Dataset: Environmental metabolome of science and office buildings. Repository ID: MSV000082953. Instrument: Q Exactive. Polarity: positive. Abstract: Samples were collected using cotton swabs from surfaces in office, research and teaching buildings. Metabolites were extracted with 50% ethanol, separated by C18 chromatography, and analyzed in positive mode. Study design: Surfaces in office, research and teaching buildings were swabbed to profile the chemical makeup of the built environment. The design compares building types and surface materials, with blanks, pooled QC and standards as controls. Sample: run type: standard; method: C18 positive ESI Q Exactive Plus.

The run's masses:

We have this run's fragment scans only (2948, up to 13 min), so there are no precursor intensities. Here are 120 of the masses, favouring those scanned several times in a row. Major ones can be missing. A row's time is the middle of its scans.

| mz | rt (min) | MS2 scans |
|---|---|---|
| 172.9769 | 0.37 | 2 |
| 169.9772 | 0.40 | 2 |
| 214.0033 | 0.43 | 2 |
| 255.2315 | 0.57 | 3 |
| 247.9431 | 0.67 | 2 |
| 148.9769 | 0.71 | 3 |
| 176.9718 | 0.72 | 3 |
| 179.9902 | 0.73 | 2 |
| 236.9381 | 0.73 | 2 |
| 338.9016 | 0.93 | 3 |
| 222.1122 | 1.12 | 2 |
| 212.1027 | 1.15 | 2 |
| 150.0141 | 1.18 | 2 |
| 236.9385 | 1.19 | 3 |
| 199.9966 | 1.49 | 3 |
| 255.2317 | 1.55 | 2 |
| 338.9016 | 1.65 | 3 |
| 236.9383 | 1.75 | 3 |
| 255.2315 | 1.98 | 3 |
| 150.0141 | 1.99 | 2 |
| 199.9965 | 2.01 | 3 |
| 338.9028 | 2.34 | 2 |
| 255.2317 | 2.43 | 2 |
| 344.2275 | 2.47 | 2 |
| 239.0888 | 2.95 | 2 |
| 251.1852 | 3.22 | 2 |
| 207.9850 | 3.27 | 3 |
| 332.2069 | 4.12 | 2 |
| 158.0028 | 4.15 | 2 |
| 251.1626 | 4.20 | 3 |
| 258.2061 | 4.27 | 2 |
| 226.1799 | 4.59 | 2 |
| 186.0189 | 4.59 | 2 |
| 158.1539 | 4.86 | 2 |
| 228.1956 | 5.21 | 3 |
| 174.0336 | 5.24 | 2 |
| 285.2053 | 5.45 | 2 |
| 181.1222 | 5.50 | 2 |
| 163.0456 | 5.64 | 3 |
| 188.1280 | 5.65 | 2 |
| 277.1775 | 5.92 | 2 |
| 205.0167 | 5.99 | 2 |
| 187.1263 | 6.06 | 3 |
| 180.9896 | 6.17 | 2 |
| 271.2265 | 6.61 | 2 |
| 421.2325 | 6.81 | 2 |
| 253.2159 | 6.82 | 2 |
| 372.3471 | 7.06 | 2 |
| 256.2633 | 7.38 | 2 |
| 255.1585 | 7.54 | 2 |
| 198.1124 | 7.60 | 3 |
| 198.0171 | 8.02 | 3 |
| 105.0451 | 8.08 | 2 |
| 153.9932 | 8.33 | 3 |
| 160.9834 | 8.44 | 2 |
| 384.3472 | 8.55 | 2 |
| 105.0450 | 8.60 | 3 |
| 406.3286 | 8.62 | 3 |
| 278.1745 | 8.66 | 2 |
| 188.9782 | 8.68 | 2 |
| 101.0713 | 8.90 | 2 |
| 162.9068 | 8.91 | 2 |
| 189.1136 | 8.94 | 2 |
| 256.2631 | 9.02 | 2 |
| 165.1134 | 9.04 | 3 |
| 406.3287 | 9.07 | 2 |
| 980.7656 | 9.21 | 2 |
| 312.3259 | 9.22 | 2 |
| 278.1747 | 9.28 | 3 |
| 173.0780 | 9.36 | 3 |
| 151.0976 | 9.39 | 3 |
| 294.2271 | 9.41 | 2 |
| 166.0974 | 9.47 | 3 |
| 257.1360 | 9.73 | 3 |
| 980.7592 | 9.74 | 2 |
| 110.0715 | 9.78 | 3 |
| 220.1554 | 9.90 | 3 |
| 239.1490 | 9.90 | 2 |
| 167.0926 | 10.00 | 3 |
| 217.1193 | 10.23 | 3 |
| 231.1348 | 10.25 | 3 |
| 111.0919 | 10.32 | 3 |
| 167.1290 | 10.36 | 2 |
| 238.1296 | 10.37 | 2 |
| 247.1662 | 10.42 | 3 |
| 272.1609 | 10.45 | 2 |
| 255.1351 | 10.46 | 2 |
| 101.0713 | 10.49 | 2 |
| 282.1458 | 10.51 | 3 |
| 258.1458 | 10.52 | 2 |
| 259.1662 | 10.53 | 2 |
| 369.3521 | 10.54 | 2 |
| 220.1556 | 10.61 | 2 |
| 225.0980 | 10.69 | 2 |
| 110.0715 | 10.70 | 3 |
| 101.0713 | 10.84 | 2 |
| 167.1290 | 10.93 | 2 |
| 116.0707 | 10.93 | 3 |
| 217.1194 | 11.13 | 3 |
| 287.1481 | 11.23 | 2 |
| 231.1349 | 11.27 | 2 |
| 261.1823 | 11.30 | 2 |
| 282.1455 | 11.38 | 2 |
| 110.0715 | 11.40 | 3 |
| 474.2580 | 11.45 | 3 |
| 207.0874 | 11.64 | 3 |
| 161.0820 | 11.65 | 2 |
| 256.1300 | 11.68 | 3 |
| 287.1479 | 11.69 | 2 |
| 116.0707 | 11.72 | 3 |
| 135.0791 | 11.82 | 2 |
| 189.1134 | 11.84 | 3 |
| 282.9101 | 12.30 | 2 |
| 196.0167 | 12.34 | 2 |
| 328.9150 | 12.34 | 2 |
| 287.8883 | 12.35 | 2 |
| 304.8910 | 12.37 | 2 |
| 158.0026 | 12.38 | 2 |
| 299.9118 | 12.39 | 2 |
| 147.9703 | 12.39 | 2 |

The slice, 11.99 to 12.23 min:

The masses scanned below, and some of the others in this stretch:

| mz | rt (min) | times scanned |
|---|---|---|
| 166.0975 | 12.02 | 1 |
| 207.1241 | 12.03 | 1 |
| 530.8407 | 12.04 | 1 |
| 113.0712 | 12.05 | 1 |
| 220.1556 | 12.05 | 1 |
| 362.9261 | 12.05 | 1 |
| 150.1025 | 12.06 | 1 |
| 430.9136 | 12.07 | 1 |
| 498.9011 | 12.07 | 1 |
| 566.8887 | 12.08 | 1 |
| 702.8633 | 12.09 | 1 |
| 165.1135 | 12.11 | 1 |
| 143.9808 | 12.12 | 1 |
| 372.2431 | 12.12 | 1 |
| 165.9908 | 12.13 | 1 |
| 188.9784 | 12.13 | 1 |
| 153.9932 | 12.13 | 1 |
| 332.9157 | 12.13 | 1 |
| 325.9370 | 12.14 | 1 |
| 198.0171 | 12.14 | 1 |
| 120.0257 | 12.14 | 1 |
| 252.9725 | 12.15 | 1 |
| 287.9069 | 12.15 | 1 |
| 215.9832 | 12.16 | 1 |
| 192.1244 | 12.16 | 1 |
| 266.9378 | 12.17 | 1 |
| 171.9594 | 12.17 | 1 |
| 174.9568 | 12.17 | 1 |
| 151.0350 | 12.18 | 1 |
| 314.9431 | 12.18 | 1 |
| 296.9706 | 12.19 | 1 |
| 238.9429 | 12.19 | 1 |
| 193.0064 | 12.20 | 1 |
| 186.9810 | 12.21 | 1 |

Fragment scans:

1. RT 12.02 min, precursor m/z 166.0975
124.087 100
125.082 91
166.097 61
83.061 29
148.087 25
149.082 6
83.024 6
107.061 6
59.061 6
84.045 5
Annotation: Ion C8H12N3O+, likely [M+H]+ of C8H11N3O; structure open. (p = 0.88).
Candidates for C8H11N3O [M+H]+, with the chance of each: N-(2,5-dimethylpyrimidin-4-yl)acetamide, CC(=O)Nc1nc(C)ncc1C (in silico), p=0.09 | CC(=O)Nc1cnc(C)nc1C (in silico), p=0.04 | CC(=O)Nc1nc(C)cnc1C (in silico), p=0.04 | other, p=0.83
Assigned peaks: 59.061 C2H7N2+ | 83.024 C3H3N2O+ | 83.061 C4H7N2+ | 84.045 C4H6NO+ | 107.061 C6H7N2+ | 124.087 C6H10N3+ | 148.087 C8H10N3+ | 166.097 precursor

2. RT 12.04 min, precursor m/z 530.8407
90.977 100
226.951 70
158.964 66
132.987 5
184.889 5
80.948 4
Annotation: Likely salt cluster ion: C5H9O12Cl2Na7K+. (p = 0.85)

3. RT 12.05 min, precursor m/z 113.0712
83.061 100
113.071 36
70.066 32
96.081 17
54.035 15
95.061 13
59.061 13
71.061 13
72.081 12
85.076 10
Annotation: Ion C5H9N2O+, likely [M+H]+ of C5H8N2O; structure open. (p = 0.76).
Assigned peaks: 54.035 C3H4N+ | 59.061 C2H7N2+ | 70.066 C4H8N+ | 71.061 C3H7N2+ | 83.061 C4H7N2+ | 85.076 C4H9N2+ | 95.061 C5H7N2+ | 113.071 precursor

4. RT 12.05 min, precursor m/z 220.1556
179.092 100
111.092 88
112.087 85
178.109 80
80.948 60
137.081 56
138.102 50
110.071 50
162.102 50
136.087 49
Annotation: Tentative composition C11H18N5+. (p = 0.52).
Assigned peaks: 110.071 C5H8N3+ | 111.092 C6H11N2+ | 112.087 C5H10N3+ | 136.087 C7H10N3+ | 137.081 C6H9N4+ | 138.102 C7H12N3+ | 162.102 C9H12N3+ | 178.109 C8H12N5+

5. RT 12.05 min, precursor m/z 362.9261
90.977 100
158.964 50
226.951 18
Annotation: Reads as salt cluster ion. (p = 0.80)

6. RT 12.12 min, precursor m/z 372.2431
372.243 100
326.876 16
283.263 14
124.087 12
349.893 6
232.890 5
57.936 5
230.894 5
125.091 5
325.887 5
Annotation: Tentative composition C25H30N3+. A better scan would help confirm this.

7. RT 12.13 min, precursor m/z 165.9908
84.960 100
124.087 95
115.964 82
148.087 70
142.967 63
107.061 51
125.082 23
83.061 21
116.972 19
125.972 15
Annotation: No annotation.

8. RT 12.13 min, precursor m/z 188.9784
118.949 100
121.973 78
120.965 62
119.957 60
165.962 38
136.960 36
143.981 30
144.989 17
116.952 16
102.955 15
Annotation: Reads as inorganic or metal-containing ion. (p = 0.80)

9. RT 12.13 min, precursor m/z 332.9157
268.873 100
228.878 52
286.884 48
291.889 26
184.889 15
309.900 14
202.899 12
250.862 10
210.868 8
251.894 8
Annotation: Reads as inorganic or metal-containing ion. (p = 0.80)

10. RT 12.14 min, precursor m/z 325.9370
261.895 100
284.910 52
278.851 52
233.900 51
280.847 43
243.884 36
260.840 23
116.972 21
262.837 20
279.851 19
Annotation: Reads as inorganic or metal-containing ion. (p = 0.80)

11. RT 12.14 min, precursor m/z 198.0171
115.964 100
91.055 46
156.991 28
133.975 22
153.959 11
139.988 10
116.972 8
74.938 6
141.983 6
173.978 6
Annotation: Reads as inorganic or metal-containing ion. (p = 0.80)

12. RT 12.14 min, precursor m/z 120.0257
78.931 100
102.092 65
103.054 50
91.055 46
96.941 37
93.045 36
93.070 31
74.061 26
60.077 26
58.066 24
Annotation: Unknown.

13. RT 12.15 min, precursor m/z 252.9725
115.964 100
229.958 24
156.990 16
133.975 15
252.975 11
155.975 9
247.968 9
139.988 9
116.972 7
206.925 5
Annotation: Reads as inorganic or metal-containing ion. (p = 0.80)

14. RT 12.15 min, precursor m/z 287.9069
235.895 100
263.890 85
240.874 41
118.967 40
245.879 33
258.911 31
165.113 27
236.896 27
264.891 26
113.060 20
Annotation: Reads as inorganic or metal-containing ion. (p = 0.80)

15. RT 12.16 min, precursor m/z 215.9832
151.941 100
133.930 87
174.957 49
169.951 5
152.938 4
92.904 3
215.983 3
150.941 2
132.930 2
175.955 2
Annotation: Reads as inorganic or metal-containing ion. (p = 0.80)

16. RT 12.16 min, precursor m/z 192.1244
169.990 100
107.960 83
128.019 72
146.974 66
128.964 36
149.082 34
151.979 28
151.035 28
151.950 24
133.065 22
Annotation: The ion is C9H14N5+. A better scan would help confirm this. Some main peaks are unassigned, so the spectrum may be mixed.

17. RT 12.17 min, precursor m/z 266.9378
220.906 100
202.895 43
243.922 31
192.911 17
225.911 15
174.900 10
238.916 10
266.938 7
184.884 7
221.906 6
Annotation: Reads as inorganic or metal-containing ion. (p = 0.80)

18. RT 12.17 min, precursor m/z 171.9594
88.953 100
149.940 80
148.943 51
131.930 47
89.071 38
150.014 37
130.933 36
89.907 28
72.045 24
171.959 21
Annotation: Reads as inorganic or metal-containing ion. (p = 0.80)

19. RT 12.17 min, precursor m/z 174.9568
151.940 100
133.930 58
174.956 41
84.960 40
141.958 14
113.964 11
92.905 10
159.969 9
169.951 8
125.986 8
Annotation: Reads as inorganic or metal-containing ion. (p = 0.80)

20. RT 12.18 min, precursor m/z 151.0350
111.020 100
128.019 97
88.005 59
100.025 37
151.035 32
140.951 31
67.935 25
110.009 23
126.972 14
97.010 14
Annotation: No annotation.

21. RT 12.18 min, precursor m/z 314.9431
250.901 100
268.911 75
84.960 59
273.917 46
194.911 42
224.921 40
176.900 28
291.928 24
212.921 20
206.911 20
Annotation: Reads as inorganic or metal-containing ion. (p = 0.80)

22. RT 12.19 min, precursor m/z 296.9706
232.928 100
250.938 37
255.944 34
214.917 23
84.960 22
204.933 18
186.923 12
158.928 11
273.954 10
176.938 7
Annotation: Reads as inorganic or metal-containing ion. (p = 0.80)

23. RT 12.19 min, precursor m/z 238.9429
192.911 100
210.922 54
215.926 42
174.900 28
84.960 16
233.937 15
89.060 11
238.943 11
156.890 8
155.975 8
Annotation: Reads as inorganic or metal-containing ion. (p = 0.80)

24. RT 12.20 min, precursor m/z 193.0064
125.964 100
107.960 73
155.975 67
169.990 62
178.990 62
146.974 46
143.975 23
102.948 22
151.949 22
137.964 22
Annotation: Reads as inorganic or metal-containing ion. (p = 0.80)

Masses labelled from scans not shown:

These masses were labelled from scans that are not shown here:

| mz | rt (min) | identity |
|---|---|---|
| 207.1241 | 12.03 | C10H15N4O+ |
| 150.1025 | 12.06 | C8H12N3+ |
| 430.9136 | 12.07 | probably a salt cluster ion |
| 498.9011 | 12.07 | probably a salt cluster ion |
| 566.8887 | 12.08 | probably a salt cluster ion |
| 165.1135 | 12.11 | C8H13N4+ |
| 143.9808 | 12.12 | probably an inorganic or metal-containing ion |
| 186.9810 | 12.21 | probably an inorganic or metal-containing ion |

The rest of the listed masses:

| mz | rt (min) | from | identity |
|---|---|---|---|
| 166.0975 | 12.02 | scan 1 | probably C8H11N3O [M+H]+ |
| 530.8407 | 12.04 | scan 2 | probably a salt cluster ion |
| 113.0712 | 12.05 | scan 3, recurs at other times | probably C5H8N2O [M+H]+ (perhaps background, or a peak's tail) |
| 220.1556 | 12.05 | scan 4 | tentatively C11H18N5+ |
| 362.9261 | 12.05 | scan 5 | probably a salt cluster ion |
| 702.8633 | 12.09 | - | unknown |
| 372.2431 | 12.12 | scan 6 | tentatively C25H30N3+ |
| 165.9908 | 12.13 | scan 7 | unknown |
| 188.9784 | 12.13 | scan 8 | probably an inorganic or metal-containing ion |
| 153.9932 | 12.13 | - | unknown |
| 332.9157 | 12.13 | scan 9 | probably an inorganic or metal-containing ion |
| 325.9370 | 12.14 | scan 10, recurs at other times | probably an inorganic or metal-containing ion (perhaps background, or a peak's tail) |
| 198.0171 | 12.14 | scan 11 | probably an inorganic or metal-containing ion |
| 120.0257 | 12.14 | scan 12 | unknown |
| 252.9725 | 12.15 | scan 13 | probably an inorganic or metal-containing ion |
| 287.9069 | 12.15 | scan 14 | probably an inorganic or metal-containing ion |
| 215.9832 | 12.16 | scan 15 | probably an inorganic or metal-containing ion |
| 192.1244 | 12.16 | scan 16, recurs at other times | probably C9H14N5+ (the spectrum may be mixed) (perhaps background, or a peak's tail) |
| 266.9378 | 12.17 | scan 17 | probably an inorganic or metal-containing ion |
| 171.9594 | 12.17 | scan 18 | probably an inorganic or metal-containing ion |
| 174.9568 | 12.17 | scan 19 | probably an inorganic or metal-containing ion |
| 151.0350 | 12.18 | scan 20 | unknown |
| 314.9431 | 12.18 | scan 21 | probably an inorganic or metal-containing ion |
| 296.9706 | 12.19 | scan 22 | probably an inorganic or metal-containing ion |
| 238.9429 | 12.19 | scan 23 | probably an inorganic or metal-containing ion |
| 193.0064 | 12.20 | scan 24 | probably an inorganic or metal-containing ion |